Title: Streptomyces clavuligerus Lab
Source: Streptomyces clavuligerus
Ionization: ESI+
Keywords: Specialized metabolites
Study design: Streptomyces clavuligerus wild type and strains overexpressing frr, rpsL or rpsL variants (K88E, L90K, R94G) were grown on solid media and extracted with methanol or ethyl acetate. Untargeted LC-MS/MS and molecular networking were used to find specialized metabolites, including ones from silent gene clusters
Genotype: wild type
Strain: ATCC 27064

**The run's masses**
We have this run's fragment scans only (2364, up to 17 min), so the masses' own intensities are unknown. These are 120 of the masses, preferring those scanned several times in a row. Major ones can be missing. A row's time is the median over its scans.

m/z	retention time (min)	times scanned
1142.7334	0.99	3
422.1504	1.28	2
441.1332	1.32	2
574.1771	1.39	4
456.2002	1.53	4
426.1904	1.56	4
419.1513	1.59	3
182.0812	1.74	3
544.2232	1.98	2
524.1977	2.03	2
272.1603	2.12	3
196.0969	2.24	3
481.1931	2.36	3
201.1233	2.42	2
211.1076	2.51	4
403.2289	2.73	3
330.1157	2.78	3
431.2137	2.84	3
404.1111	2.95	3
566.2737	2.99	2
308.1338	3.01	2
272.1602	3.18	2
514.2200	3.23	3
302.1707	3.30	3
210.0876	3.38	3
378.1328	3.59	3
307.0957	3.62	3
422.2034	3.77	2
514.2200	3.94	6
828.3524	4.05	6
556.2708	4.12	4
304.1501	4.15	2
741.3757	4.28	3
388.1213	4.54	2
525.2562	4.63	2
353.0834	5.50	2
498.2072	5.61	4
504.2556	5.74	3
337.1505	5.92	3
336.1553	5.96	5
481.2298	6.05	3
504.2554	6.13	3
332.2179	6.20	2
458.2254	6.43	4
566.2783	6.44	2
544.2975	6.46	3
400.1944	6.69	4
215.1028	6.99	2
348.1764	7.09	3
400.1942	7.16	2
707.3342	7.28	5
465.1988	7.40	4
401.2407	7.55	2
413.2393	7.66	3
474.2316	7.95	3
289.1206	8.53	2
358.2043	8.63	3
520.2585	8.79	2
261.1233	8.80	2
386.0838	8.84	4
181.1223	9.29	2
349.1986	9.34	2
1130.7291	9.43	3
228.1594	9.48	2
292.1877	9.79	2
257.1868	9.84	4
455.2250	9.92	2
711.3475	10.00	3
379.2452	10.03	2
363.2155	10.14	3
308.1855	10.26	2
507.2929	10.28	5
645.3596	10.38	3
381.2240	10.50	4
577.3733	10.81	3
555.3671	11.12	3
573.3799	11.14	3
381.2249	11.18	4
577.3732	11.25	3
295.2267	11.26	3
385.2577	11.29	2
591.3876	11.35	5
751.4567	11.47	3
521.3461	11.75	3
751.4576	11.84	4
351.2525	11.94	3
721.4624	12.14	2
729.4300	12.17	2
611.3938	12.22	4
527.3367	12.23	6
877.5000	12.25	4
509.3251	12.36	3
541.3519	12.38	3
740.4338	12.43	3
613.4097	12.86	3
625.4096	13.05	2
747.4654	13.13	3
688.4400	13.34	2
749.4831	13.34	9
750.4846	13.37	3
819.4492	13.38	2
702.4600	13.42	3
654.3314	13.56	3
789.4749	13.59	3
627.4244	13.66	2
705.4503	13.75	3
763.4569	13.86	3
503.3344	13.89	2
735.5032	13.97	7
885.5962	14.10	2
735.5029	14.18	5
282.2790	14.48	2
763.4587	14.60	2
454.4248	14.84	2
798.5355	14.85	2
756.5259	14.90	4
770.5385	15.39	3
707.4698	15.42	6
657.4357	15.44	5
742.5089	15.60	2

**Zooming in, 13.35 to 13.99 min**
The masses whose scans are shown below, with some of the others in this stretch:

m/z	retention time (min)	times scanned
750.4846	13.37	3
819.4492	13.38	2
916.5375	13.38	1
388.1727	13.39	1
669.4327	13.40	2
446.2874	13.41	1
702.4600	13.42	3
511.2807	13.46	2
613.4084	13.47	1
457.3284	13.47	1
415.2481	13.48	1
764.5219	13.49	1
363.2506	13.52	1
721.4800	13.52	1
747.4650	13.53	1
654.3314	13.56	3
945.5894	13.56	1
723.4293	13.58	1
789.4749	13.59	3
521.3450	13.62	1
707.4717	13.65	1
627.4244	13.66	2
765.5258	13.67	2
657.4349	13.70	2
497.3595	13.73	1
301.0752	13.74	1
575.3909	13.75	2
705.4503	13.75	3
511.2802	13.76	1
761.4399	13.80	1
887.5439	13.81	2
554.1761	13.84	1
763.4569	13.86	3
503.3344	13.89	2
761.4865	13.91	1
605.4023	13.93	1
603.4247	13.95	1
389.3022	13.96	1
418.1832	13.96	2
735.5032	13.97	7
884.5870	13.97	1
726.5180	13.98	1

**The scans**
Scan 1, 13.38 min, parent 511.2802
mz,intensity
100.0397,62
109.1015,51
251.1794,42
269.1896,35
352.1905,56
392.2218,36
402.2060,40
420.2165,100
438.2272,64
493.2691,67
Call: Ion formula C29H39N2O6+; adduct and structure open.
Fragment ions:
  100.0397 C4H6NO2+
  109.1015 C8H13+
  251.1794 C19H23+
  269.1896 C19H25O+
  352.1905 C22H26NO3+
  392.2218 C25H30NO3+
  402.2060 C26H28NO3+
  420.2165 C26H30NO4+
  438.2272 C26H32NO5+
  493.2691 C29H37N2O5+

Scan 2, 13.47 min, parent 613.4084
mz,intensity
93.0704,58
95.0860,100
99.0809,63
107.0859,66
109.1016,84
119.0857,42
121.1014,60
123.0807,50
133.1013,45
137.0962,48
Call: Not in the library, but it fragments like carbenoxolone (CC1(C(=O)O)CCC2(C)CCC3(C)C(=CC(=O)C4C5(C)CCC(OC(=O)CCC(=O)O)C(C)(C)C5CCC43C)C2C1) offset by +42.0470 = +C3H6. Ion C37H57O7+, neutral C37H56O7. The scaffold is a hypothesis.
Fragment ions:
  93.0704 C7H9+
  95.0860 C7H11+
  107.0859 C8H11+
  109.1016 C8H13+
  119.0857 C9H11+
  121.1014 C9H13+
  123.0807 C8H11O+
  133.1013 C10H13+
  137.0962 C9H13O+

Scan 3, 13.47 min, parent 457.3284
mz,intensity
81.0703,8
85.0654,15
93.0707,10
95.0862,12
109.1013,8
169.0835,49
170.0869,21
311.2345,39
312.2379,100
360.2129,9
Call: Small ions: 109.1013 C8H13+, 81.0703 C6H9+. Formula: undetermined. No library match.

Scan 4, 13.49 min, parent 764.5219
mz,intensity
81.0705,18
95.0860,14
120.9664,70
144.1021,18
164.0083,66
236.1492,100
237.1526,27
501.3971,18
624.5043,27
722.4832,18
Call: [M+Na]+ of PE 36:3, C41H76NO8P.
Fragment ions:
  81.0705 C6H9+
  95.0860 C7H11+
  144.1021 C7H14NO2+
  164.0083 C2H8NNaO4P+
  236.1492 C10H22NO5+

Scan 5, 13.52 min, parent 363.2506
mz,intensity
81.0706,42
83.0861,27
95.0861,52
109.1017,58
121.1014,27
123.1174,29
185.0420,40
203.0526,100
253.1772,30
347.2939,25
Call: Small ions: 123.1174 C9H15+, 121.1014 C9H13+, 109.1017 C8H13+, 95.0861 C7H11+, 83.0861 C6H11+. Formula: undetermined. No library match.

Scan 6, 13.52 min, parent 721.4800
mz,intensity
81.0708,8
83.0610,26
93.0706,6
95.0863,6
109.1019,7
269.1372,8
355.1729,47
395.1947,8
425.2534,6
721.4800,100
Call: Formula: undetermined. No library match.

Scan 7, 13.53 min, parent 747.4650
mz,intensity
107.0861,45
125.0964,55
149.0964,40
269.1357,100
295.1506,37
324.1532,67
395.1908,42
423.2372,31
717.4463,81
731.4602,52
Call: Small ions: 149.0964 C10H13O+, 125.0964 C8H13O+, 107.0861 C8H11+. Formula: undetermined. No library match.

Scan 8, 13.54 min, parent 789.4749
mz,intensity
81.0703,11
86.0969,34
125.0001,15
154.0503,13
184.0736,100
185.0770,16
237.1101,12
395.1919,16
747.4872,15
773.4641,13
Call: Small ions: 154.0503 C7H8NO3+, 86.0969 C5H12N+, 81.0703 C6H9+. Formula: undetermined. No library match.

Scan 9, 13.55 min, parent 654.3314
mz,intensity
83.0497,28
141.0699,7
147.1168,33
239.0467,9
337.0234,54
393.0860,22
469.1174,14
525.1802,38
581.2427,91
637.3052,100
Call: [M+NH4]+ of C33H50O8P2; best candidate, uncertain: CC(C)(C)c1ccc(OP2(=O)OCC3(CO2)COP(=O)(Oc2ccc(C(C)(C)C)cc2C(C)(C)C)OC3)c(C(C)(C)C)c1. Likely class: Organic phosphoric acids and derivatives.
Fragment ions:
  83.0497 C5H7O+
  141.0699 C11H9+
  147.1168 C11H15+
  239.0467 C11H12O4P+
  337.0234 C11H15O8P2+
  393.0860 C15H23O8P2+
  469.1174 C21H27O8P2+
  525.1802 C25H35O8P2+
  581.2427 C29H43O8P2+
  637.3052 C33H51O8P2+
Chance of each structure for C33H50O8P2 [M+NH4]+:
  CC(C)(C)c1ccc(OP2(=O)OCC3(CO2)COP(=O)(Oc2ccc(C(C)(C)C)cc2C(C)(C)C)OC3)c(C(C)(C)C)c1: 65%
  other: 35%

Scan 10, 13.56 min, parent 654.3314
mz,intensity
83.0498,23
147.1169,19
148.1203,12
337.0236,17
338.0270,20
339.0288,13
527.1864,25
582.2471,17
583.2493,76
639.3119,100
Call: Best ion formula, uncertain: C33H54NO8P2+. This scan alone may not settle the call.

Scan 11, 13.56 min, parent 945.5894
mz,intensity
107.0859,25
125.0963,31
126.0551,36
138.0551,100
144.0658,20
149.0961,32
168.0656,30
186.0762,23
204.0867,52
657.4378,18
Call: Likely formula C48H81NO16 ([M+NH4]+, ion C48H85N2O16+).
Fragment ions:
  107.0859 C8H11+
  125.0963 C8H13O+
  126.0551 C6H8NO2+
  138.0551 C7H8NO2+
  144.0658 C6H10NO3+
  149.0961 C10H13O+
  168.0656 C8H10NO3+
  186.0762 C8H12NO4+
  204.0867 C8H14NO5+

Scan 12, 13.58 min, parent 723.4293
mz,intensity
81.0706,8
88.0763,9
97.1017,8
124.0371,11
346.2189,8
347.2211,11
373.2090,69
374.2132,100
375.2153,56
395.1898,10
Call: Small ions: 97.1017 C7H13+. Formula: undetermined. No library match.

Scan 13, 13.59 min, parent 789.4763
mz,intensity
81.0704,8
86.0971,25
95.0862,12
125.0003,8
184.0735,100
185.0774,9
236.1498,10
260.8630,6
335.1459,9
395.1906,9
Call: Small ions: 81.0704 C6H9+. Formula: undetermined. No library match.

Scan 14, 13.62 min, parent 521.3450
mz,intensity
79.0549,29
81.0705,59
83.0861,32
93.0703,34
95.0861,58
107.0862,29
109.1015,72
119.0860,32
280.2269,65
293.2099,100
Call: Small ions: 119.0860 C9H11+, 109.1015 C8H13+, 95.0861 C7H11+, 93.0703 C7H9+, 83.0861 C6H11+. Formula: undetermined. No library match.

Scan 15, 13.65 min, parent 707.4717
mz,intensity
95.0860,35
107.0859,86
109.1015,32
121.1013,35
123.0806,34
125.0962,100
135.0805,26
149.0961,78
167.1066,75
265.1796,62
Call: Ion formula C40H67O10+; adduct and structure open.
Fragment ions:
  95.0860 C7H11+
  107.0859 C8H11+
  109.1015 C8H13+
  121.1013 C9H13+
  123.0806 C8H11O+
  125.0962 C8H13O+
  135.0805 C9H11O+
  149.0961 C10H13O+
  167.1066 C10H15O2+
  265.1796 C16H25O3+

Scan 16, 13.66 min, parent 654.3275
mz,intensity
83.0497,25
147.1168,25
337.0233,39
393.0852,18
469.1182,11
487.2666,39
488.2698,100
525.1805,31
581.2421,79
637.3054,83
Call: Small ions: 147.1168 C11H15+, 83.0497 C5H7O+. Formula: undetermined. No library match.

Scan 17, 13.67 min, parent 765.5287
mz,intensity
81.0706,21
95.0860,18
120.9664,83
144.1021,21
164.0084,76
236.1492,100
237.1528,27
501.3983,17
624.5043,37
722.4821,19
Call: Small ions: 144.1021 C7H14NO2+, 95.0860 C7H11+. Formula: undetermined. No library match.

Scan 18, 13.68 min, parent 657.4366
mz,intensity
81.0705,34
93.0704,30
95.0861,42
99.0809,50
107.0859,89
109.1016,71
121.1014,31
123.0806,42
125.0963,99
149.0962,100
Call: Tentatively C=CC=CCCC1OC2CCC3(C)OC4C(O)CC5(C)OC(CCC=C(C)C(C)=CC=O)C(C)CC5OC4CC3OC2CCC1(C)O or a related isomer (C39H60O8, [M+H]+).
Fragment ions:
  81.0705 C6H9+
  93.0704 C7H9+
  95.0861 C7H11+
  99.0809 C6H11O+
  107.0859 C8H11+
  109.1016 C8H13+
  121.1014 C9H13+
  123.0806 C8H11O+
  125.0963 C8H13O+
  149.0962 C10H13O+
Chance of each structure for C39H60O8 [M+H]+:
  C=CC=CCCC1OC2CCC3(C)OC4C(O)CC5(C)OC(CCC=C(C)C(C)=CC=O)C(C)CC5OC4CC3OC2CCC1(C)O: 15%
  C=CC=CCCC1CC(C)(O)CC2OC3CC4OC5CC(C)C(CCC=C(C)C(C)=CC=O)OC5(C)CC(O)C4OC3(C)CCC2O1: 10%
  other: 75%

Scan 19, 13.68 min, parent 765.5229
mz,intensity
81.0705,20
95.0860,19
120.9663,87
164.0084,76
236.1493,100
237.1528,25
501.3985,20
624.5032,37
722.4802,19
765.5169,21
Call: Mass differences fit C2H8NO4P to 624.5032. Small ions: 95.0860 C7H11+. Formula: undetermined. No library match.

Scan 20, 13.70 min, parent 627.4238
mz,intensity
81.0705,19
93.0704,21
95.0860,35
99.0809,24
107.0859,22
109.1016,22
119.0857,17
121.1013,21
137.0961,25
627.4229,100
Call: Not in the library, but it fragments like carbenoxolone (CC1(C(=O)O)CCC2(C)CCC3(C)C(=CC(=O)C4C5(C)CCC(OC(=O)CCC(=O)O)C(C)(C)C5CCC43C)C2C1) offset by +56.0626 = +C4H8. Formula C38H58O7, [M+H]+. The formula is firmer than the structure.
Fragment ions:
  81.0705 C6H9+
  93.0704 C7H9+
  95.0860 C7H11+
  107.0859 C8H11+
  109.1016 C8H13+
  119.0857 C9H11+
  121.1013 C9H13+
  627.4229 precursor

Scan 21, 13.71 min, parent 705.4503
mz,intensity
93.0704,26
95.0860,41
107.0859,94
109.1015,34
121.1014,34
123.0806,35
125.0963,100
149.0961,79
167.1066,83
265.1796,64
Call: Small ions: 149.0961 C10H13O+, 125.0963 C8H13O+, 123.0806 C8H11O+, 121.1014 C9H13+, 109.1015 C8H13+, 107.0859 C8H11+, 95.0860 C7H11+, 93.0704 C7H9+. Tentative formulas, best first: C47H61O5+, score 0.36. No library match.

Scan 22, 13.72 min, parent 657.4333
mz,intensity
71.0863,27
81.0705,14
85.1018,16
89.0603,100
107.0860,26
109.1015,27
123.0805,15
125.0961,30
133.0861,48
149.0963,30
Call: Tentatively C=CC=CCCC1OC2CCC3(C)OC4C(O)CC5(C)OC(CCC=C(C)C(C)=CC=O)C(C)CC5OC4CC3OC2CCC1(C)O or a related isomer (C39H60O8, [M+H]+).
Fragment ions:
  71.0863 C5H11+
  81.0705 C6H9+
  85.1018 C6H13+
  107.0860 C8H11+
  109.1015 C8H13+
  123.0805 C8H11O+
  125.0961 C8H13O+
  149.0963 C10H13O+
Chance of each structure for C39H60O8 [M+H]+:
  C=CC=CCCC1OC2CCC3(C)OC4C(O)CC5(C)OC(CCC=C(C)C(C)=CC=O)C(C)CC5OC4CC3OC2CCC1(C)O: 29%
  C=CC=CCCC1CC(C)(O)CC2OC3CC4OC5CC(C)C(CCC=C(C)C(C)=CC=O)OC5(C)CC(O)C4OC3(C)CCC2O1: 9%
  other: 62%

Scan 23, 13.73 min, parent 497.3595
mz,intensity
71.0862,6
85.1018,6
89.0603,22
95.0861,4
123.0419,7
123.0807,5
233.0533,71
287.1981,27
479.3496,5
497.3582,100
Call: Small ions: 123.0807 C8H11O+, 95.0861 C7H11+, 85.1018 C6H13+. Formula: undetermined. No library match.

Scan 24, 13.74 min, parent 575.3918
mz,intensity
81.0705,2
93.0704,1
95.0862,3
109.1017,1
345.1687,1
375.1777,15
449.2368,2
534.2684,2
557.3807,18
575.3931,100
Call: Best ion formula, uncertain: C32H56NaO7+.
Fragment ions:
  81.0705 C6H9+
  93.0704 C7H9+
  95.0862 C7H11+
  109.1017 C8H13+
  345.1687 C18H26NaO5+
  375.1777 C19H28NaO6+
  557.3807 C32H54NaO6+
  575.3931 precursor

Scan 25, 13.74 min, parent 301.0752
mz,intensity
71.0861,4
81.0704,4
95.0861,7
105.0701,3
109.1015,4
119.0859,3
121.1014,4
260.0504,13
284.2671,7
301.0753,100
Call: Small ions: 121.1014 C9H13+, 119.0859 C9H11+, 109.1015 C8H13+, 105.0701 C8H9+, 95.0861 C7H11+, 81.0704 C6H9+. Formula: undetermined. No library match.

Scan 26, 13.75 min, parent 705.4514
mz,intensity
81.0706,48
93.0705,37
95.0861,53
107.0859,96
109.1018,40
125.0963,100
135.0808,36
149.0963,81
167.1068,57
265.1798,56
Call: Small ions: 167.1068 C10H15O2+, 149.0963 C10H13O+, 135.0808 C9H11O+, 125.0963 C8H13O+, 107.0859 C8H11+. Tentative formulas, best first: C47H61O5+, score 0.41. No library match.

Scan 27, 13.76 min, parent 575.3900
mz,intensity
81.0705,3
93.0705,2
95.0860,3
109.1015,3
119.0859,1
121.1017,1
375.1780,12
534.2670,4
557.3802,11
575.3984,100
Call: Mass differences fit H2O to 557.3802. Small ions: 121.1017 C9H13+, 119.0859 C9H11+, 109.1015 C8H13+, 95.0860 C7H11+. Tentative formulas, best first: C32H56NaO7+, score 0.43. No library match.

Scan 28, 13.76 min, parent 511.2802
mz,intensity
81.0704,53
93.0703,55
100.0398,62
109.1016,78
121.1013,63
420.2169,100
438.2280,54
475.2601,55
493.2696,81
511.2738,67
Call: Level 3: related to the [M+H]+ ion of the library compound, CC(=O)C1C(C)CC2C1C=CC1C3CC=CC(=O)NCCC(O)c4[nH]c(O)c(c4O)C(=O)C=CC3CC12, with +H2 (+2.0157 Da). Ion C29H39N2O6+, neutral C29H38N2O6. Likely change: two more hydrogens (a reduced form). Treat the relationship as a lead only.
Fragment ions:
  81.0704 C6H9+
  93.0703 C7H9+
  100.0398 C4H6NO2+
  109.1016 C8H13+
  121.1013 C9H13+
  420.2169 C26H30NO4+
  438.2280 C26H32NO5+
  475.2601 C29H35N2O4+
  493.2696 C29H37N2O5+

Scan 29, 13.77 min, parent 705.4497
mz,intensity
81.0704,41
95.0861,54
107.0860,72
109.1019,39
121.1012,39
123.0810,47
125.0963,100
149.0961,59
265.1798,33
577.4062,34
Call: Small ions: 149.0961 C10H13O+, 125.0963 C8H13O+, 123.0810 C8H11O+, 121.1012 C9H13+, 107.0860 C8H11+, 95.0861 C7H11+, 81.0704 C6H9+. Tentative formulas, best first: C47H61O5+, score 0.09. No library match.

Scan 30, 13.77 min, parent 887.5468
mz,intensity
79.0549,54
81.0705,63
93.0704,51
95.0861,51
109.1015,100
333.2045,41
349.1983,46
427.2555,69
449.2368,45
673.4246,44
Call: Small ions: 109.1015 C8H13+, 95.0861 C7H11+, 93.0704 C7H9+. Formula: undetermined. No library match.

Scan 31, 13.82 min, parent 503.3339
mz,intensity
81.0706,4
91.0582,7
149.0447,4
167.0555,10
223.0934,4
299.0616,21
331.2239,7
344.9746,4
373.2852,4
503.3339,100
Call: Reads as siloxane background ion.

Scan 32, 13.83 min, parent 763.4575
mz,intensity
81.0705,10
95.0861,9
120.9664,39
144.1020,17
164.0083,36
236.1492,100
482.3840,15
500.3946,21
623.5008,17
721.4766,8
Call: Small ions: 144.1020 C7H14NO2+, 95.0861 C7H11+. Formula: undetermined. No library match.

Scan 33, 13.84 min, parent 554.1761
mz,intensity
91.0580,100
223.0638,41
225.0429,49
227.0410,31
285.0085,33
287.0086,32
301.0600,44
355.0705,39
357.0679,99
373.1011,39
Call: Formula: undetermined. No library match.

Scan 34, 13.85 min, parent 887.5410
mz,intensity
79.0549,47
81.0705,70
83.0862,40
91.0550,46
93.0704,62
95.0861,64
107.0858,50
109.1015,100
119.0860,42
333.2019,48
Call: Small ions: 119.0860 C9H11+, 109.1015 C8H13+, 107.0858 C8H11+, 95.0861 C7H11+, 93.0704 C7H9+. Formula: undetermined. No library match.

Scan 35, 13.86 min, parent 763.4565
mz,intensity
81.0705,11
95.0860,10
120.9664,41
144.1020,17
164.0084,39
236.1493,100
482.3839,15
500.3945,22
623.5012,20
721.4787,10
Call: Small ions: 144.1020 C7H14NO2+, 95.0860 C7H11+. Formula: undetermined. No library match.

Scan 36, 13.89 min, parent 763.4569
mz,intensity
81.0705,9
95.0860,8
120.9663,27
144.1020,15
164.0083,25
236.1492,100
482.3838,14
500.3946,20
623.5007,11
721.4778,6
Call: Small ions: 144.1020 C7H14NO2+, 95.0860 C7H11+. Formula: undetermined. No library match.

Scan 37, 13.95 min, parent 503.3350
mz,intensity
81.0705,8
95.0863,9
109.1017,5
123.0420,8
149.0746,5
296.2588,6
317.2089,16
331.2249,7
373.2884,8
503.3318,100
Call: Reads as siloxane background ion. This scan alone may not settle the call.

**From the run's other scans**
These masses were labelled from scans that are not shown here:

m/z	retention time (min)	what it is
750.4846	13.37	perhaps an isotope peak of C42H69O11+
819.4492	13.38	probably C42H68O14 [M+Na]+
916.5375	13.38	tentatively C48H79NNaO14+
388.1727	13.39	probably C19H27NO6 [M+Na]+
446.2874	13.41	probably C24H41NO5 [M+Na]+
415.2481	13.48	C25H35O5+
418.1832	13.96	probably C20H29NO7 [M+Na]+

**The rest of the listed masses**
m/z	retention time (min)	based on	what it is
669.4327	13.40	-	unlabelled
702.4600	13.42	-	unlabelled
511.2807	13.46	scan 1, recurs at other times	C29H39N2O6+ (perhaps background, or a peak's tail)
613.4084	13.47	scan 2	C37H57O7+
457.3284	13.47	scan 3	unlabelled
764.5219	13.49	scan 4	PE 36:3, C41H76NO8P [M+Na]+
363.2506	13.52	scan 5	unlabelled
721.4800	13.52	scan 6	unlabelled
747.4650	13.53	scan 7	unlabelled
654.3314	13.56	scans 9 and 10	tentatively CC(C)(C)c1ccc(OP2(=O)OCC3(CO2)COP(=O)(Oc2ccc(C(C)(C)C)cc2C(C)(C)C)OC3)c(C(C)(C)C)c1, C33H50O8P2 [M+NH4]+, usually a lab contaminant
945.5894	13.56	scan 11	probably C48H81NO16 [M+NH4]+
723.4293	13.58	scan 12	unlabelled
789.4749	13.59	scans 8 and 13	unlabelled
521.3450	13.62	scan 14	unlabelled
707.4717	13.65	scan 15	C40H67O10+
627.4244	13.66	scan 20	probably C38H58O7 [M+H]+
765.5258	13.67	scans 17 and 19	unlabelled
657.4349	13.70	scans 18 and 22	tentatively C=CC=CCCC1OC2CCC3(C)OC4C(O)CC5(C)OC(CCC=C(C)C(C)=CC=O)C(C)CC5OC4CC3OC2CCC1(C)O or an isomer, C39H60O8 [M+H]+
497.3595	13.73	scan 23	unlabelled
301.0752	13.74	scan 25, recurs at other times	unlabelled (perhaps background, or a peak's tail)
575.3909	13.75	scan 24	tentatively C32H56NaO7+
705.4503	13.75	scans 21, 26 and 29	unlabelled
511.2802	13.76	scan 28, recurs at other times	probably C29H38N2O6 [M+H]+ (perhaps background, or a peak's tail)
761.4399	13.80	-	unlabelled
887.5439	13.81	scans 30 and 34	unlabelled
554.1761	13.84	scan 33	unlabelled
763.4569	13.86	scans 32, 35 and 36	unlabelled
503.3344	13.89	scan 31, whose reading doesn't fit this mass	unlabelled
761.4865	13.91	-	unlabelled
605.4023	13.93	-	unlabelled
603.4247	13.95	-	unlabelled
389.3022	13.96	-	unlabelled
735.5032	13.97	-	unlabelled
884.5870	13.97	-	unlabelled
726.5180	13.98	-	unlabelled